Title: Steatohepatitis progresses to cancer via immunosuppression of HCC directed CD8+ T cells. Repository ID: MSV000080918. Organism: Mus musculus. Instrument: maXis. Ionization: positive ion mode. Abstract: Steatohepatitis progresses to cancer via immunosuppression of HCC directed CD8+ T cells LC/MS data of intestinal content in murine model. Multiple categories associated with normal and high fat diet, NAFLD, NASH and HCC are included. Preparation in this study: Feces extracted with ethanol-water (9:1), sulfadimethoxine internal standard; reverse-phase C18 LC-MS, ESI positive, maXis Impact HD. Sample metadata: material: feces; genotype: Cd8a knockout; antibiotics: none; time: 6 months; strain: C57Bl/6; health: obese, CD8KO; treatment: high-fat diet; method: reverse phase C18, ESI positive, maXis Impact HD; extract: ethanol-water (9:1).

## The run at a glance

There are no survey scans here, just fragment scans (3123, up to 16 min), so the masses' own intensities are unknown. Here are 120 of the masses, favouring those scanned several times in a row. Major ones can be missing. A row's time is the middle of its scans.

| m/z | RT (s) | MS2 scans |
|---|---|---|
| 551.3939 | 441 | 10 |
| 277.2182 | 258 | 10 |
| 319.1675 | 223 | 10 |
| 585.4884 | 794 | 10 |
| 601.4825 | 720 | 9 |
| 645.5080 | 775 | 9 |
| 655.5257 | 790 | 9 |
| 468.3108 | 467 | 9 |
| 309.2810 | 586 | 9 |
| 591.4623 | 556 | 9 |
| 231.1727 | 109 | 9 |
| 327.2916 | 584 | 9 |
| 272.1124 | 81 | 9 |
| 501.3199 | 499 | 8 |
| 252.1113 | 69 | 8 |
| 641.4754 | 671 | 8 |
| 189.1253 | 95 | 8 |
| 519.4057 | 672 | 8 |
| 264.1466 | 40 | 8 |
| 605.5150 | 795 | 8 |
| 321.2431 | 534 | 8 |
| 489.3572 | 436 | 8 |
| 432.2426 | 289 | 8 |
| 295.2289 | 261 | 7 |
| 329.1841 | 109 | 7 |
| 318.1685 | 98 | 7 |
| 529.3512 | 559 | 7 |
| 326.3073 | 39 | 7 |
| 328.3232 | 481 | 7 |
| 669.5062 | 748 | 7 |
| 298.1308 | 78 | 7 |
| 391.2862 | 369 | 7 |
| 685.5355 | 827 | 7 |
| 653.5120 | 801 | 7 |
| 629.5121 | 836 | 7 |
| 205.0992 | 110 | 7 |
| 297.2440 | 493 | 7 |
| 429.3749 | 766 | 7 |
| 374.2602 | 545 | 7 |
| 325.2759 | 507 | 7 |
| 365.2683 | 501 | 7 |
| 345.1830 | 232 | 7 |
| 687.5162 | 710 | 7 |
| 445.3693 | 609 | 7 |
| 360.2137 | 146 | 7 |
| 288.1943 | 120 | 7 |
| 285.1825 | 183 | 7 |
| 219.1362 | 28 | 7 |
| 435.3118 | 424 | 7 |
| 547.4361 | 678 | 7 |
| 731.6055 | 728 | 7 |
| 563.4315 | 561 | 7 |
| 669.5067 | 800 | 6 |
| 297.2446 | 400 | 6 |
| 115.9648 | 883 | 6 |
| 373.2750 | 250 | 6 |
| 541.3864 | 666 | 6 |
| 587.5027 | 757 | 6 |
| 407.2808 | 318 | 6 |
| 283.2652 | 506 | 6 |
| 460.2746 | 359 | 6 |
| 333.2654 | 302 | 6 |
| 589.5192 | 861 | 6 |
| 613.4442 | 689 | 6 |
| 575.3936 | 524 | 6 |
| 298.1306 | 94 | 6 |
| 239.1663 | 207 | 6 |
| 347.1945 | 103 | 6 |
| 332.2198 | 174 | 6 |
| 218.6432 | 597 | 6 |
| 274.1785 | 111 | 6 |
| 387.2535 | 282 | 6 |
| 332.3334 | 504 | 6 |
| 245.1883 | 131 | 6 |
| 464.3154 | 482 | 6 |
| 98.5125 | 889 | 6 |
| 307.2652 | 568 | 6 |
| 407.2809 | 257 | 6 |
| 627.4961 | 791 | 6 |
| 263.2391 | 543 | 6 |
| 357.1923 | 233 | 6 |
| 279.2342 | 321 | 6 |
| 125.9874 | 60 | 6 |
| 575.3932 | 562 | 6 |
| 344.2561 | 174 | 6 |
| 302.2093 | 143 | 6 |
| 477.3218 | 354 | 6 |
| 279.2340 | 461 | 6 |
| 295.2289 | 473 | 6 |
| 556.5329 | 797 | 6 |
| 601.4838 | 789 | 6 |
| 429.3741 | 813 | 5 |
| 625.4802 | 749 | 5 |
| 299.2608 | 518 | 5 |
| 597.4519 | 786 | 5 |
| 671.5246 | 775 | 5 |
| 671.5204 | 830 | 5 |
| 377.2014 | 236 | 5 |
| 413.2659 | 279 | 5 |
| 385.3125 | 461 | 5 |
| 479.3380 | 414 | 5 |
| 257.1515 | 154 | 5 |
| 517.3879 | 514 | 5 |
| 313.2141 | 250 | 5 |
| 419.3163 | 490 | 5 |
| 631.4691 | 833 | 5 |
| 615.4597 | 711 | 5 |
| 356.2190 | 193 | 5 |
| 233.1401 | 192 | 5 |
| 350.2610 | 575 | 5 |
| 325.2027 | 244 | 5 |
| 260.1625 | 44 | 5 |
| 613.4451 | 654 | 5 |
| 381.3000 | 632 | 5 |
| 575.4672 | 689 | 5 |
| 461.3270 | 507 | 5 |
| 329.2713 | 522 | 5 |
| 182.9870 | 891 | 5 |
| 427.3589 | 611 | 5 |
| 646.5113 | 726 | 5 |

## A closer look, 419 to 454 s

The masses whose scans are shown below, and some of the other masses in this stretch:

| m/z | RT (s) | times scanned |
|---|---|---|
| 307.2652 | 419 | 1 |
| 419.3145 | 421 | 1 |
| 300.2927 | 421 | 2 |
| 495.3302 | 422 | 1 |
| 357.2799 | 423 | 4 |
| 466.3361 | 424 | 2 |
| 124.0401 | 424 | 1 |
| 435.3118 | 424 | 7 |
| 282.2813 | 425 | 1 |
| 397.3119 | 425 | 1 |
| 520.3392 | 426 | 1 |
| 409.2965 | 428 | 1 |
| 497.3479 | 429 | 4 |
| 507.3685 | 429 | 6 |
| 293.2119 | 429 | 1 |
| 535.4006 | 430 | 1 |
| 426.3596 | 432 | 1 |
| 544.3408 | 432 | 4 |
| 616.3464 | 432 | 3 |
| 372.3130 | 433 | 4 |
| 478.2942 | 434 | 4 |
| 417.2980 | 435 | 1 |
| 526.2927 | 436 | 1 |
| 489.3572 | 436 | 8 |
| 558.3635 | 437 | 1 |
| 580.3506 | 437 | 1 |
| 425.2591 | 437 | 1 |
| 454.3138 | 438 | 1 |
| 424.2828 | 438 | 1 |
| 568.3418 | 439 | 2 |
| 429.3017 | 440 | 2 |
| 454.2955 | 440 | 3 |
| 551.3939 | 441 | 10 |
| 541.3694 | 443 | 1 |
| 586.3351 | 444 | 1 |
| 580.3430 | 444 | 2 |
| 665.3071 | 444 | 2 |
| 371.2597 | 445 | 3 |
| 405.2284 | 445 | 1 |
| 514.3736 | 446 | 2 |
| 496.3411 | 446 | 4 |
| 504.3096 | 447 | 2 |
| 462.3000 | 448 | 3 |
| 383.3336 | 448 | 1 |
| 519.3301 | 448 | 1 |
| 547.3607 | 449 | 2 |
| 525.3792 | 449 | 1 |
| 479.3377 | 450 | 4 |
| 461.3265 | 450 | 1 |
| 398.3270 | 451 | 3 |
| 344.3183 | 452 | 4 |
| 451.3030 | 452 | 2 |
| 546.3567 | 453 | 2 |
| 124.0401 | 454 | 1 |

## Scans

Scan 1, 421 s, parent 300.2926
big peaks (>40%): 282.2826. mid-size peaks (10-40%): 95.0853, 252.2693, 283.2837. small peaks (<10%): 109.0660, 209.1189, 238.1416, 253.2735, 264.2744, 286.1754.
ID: Mass differences fit H2O to 282.2826. Ion C18H38NO2+, likely [M+H]+ of C18H37NO2; structure open.

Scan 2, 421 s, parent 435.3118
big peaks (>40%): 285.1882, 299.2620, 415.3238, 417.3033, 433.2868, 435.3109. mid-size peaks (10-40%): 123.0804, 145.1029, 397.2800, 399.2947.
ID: Mass differences fit H2O to 417.3033. Tentative composition C26H43O5+.

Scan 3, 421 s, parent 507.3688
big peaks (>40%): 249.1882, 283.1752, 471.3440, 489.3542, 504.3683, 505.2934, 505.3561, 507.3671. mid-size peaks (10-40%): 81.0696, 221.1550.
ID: Tentative composition C30H51O6+.

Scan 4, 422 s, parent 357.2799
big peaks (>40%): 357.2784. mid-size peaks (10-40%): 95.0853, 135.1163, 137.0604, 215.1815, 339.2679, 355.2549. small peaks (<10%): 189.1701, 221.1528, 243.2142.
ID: Mass differences fit H2O to 339.2679. Tentative composition C24H37O2+.

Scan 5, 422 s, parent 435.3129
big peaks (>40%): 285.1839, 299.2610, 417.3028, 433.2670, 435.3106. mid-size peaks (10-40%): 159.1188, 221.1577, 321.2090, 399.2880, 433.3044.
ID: Mass differences fit H2O to 417.3028. Tentative composition C26H43O5+.

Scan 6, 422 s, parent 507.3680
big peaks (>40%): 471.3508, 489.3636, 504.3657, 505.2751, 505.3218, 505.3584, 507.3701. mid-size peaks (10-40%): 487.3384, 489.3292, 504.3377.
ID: Mass differences fit 2 H2O to 471.3508. Tentative composition C30H51O6+. Some main peaks are unassigned, so the spectrum may be mixed.

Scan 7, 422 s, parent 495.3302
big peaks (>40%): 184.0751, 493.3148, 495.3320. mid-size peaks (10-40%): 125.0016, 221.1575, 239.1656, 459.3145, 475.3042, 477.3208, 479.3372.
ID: Mass differences fit H2O to 477.3208.

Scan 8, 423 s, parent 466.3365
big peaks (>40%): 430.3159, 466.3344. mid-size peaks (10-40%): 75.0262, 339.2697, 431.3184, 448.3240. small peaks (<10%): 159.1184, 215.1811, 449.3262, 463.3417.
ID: Mass differences fit H2O to 448.3240, 2 H2O to 430.3159. Tentatively CSCCNC(=O)CCC(C)C1CCC2C3CCC4CC(O)CCC4(C)C3CC(O)C12C or a related isomer (C27H47NO3S, [M+H]+). Class: Steroids and steroid derivatives.
Possible structures for C27H47NO3S [M+H]+ (probability): CSCCNC(=O)CCC(C)C1CCC2C3CCC4CC(O)CCC4(C)C3CC(O)C12C (0.41) | CSCCNC(=O)CCC(C)C1CCC2C3C(O)CC4CC(O)CCC4(C)C3CCC12C (0.21) | something else (0.38)

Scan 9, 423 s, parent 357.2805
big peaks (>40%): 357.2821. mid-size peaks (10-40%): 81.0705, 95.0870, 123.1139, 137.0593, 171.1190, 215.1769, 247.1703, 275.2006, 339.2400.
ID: Tentative composition C24H37O2+.

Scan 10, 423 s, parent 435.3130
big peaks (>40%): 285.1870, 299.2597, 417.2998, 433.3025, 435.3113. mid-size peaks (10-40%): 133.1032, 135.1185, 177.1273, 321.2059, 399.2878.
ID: Tentative composition C26H43O5+.

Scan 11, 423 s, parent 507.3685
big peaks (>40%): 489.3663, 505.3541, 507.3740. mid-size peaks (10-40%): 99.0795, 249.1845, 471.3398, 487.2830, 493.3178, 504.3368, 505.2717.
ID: Tentative composition C30H51O6+. This scan alone may not settle the call.

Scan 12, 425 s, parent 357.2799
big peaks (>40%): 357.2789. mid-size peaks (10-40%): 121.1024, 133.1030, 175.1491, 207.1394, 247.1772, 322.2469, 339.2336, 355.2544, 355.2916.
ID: Tentative composition C24H37O2+. This scan alone may not settle the call.

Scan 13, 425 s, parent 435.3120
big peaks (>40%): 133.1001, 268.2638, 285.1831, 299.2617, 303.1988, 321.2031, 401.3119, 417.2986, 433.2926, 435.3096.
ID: Tentative composition C26H43O5+.

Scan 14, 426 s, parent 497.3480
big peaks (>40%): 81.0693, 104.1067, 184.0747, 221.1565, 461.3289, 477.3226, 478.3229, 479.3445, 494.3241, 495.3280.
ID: Mass differences fit 2 H2O to 461.3289. Low-mass fragments fit 104.1067 C5H14NO+. Commonly read as 104.1067 (choline), though other structures fit.

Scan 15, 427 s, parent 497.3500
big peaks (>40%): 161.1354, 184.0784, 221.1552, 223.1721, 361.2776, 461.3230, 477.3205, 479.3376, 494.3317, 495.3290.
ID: Mass differences fit H2O to 479.3376. Tentative composition C28H49O7+.

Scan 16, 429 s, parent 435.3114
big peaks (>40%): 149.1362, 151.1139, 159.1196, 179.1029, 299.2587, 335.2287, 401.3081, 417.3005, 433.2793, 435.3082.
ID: Mass differences fit H2O to 417.3005. Tentative composition C26H43O5+. Some main peaks are unassigned, so the spectrum may be mixed.

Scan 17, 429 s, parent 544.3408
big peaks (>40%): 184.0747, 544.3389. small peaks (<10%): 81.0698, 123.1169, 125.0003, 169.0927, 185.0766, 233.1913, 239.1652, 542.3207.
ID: Tentatively the lipid LPC 20:4 (C28H50NO7P, [M+H]+).

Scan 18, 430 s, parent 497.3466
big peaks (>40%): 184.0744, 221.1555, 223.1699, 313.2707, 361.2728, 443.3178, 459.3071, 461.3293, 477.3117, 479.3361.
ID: Mass differences fit H2O to 479.3361, 2 H2O to 461.3293, 3 H2O to 443.3178.

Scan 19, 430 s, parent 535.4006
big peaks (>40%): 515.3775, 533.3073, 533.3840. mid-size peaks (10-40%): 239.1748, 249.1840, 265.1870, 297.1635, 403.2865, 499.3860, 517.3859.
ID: Unknown.

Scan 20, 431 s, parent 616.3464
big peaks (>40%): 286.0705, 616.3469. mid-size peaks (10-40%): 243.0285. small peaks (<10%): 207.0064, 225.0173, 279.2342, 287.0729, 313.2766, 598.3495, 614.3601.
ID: Ion C27H55NO12P+, likely [M+H]+ of C27H54NO12P; structure open.

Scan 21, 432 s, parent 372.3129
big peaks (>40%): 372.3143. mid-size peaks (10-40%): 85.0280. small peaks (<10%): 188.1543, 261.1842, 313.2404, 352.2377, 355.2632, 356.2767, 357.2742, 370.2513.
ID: Mass differences fit C3H9N to 313.2404. Tentative composition C21H42NO4+.

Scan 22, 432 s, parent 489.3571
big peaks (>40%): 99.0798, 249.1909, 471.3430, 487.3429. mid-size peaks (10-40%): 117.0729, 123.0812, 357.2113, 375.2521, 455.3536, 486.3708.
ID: Tentative composition C30H49O5+.

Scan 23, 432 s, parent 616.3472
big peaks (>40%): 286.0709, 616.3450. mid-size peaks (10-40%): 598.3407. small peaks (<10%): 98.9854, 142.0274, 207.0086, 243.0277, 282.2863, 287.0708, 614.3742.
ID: Mass differences fit H2O to 598.3407. Ion C27H55NO12P+, likely [M+H]+ of C27H54NO12P; structure open. Class: Glycerophospholipids.

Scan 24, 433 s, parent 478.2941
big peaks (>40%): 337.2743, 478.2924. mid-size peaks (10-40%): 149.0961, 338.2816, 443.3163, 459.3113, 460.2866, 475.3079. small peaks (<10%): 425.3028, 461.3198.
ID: Ion formula C23H45NO7P+; adduct and structure open. Class: Glycerophospholipids.

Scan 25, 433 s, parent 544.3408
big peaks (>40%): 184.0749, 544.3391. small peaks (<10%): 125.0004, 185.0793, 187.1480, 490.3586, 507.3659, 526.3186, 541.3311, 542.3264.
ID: Ion C28H51NO7P+, likely [M+H]+ of C28H50NO7P; structure open.

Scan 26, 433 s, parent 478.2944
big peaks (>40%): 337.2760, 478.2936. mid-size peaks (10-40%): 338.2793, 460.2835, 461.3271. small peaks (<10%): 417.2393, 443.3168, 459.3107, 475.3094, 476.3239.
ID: Fragments are those of a lysophosphatidylethanolamine. Mass fits LPE 18:2, C23H44NO7P, as [M+H]+.

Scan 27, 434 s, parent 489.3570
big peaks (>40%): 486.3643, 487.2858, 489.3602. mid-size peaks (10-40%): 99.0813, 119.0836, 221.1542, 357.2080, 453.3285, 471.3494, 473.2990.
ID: Mass differences fit H2O to 471.3494.

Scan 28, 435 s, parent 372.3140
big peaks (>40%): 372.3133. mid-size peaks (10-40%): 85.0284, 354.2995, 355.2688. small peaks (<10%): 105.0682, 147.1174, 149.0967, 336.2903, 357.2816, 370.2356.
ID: Tentative composition C21H42NO4+. This scan alone may not settle the call.

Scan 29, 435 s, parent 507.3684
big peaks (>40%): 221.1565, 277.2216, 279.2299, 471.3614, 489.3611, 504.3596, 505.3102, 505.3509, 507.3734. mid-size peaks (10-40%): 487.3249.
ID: Mass differences fit H2O to 489.3611. Tentative composition C30H51O6+.

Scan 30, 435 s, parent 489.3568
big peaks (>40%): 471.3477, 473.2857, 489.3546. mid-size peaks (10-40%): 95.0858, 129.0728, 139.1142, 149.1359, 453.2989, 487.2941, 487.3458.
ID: Mass differences fit H2O to 471.3477.

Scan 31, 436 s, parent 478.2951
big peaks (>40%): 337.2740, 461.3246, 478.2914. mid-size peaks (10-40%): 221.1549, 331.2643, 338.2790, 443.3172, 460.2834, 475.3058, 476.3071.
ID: Level 3: LPE 18:2 | C23H44NO7P | [M+H]+.

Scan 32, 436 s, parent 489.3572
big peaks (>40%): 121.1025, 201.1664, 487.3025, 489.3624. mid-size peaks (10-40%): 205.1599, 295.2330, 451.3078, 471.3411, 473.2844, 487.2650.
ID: Tentative composition C30H49O5+.

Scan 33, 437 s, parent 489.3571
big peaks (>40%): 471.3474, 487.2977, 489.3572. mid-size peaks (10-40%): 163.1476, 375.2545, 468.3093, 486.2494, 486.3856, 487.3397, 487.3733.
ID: Mass differences fit H2O to 471.3474. Tentative composition C30H49O5+.

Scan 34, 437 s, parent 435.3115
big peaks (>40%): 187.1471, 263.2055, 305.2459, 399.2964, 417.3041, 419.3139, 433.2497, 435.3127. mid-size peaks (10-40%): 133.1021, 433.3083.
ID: Mass differences fit H2O to 417.3041. Tentative composition C26H43O5+.

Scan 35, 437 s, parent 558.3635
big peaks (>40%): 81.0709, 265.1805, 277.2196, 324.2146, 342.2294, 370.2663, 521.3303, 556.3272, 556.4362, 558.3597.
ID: Low-mass fragments fit 81.0709 C6H9+.

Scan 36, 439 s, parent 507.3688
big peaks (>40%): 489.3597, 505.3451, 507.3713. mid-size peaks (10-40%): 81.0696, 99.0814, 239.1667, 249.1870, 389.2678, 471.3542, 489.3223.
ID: Mass differences fit H2O to 489.3597. Tentative composition C30H51O6+.

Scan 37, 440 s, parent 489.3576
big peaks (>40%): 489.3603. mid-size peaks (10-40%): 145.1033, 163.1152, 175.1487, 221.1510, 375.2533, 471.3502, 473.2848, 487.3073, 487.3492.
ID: Mass differences fit H2O to 471.3502. Tentative composition C30H49O5+.

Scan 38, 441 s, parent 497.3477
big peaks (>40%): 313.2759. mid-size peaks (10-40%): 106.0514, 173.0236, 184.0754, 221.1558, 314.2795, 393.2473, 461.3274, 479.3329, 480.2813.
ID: Mass differences fit 2 H2O to 461.3274.

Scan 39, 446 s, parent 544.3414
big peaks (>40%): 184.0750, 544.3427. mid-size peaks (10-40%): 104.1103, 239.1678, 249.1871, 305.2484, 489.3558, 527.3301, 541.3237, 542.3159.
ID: Tentative composition C28H51NO7P+.

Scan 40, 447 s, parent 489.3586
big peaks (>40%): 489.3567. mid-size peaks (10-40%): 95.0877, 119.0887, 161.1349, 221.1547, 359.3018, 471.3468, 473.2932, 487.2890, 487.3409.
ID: Mass differences fit H2O to 471.3468. Tentative composition C30H49O5+.

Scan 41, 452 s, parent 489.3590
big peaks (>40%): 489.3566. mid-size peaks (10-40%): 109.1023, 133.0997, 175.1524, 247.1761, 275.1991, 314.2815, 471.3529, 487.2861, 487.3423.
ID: Ion formula C30H49O5+; adduct and structure open.

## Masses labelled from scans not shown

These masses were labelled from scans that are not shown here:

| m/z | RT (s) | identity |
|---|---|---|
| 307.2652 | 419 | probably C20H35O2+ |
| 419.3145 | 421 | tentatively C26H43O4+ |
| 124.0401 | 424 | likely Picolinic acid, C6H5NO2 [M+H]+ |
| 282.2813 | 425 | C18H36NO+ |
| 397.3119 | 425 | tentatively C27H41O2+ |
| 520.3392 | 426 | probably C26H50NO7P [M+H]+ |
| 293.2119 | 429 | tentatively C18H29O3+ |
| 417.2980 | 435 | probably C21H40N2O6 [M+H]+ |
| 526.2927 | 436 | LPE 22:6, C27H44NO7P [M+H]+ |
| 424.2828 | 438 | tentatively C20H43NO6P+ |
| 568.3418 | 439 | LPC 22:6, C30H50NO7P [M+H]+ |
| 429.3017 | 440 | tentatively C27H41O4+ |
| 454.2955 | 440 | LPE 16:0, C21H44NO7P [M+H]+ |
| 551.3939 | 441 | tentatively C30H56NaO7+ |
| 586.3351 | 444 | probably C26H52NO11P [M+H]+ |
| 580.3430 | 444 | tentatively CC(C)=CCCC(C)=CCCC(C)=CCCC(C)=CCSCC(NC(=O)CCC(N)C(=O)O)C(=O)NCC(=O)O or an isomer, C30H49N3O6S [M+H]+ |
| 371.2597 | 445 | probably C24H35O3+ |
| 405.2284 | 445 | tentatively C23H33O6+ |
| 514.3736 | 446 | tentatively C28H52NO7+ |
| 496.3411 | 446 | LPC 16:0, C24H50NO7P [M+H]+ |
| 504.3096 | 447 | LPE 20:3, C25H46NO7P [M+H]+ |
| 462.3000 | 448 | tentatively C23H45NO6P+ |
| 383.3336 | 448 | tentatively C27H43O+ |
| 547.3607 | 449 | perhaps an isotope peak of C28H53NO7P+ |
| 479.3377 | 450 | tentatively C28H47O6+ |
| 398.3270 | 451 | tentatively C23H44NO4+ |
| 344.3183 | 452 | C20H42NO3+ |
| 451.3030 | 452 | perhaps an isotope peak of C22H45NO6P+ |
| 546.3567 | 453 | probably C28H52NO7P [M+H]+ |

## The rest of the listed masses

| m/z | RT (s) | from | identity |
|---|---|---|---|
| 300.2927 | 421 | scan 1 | probably C18H37NO2 [M+H]+ |
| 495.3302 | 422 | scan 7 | no label |
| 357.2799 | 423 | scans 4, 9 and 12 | tentatively C24H37O2+ |
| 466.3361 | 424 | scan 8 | tentatively CSCCNC(=O)CCC(C)C1CCC2C3CCC4CC(O)CCC4(C)C3CC(O)C12C or an isomer, C27H47NO3S [M+H]+ |
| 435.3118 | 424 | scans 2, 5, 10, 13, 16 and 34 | tentatively C26H43O5+ |
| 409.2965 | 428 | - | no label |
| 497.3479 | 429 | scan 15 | tentatively C28H49O7+ |
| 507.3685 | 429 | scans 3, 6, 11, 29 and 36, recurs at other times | tentatively C30H51O6+ (perhaps background, or a peak's tail) |
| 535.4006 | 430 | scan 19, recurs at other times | no label (perhaps background, or a peak's tail) |
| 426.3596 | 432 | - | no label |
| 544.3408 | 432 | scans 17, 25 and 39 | tentatively LPC 20:4, C28H50NO7P [M+H]+ |
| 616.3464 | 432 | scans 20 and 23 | probably C27H54NO12P [M+H]+ |
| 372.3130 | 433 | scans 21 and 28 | tentatively C21H42NO4+ |
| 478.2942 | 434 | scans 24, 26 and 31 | LPE 18:2, C23H44NO7P [M+H]+ |
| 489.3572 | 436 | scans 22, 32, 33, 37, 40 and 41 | tentatively C30H49O5+ |
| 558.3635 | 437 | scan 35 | no label |
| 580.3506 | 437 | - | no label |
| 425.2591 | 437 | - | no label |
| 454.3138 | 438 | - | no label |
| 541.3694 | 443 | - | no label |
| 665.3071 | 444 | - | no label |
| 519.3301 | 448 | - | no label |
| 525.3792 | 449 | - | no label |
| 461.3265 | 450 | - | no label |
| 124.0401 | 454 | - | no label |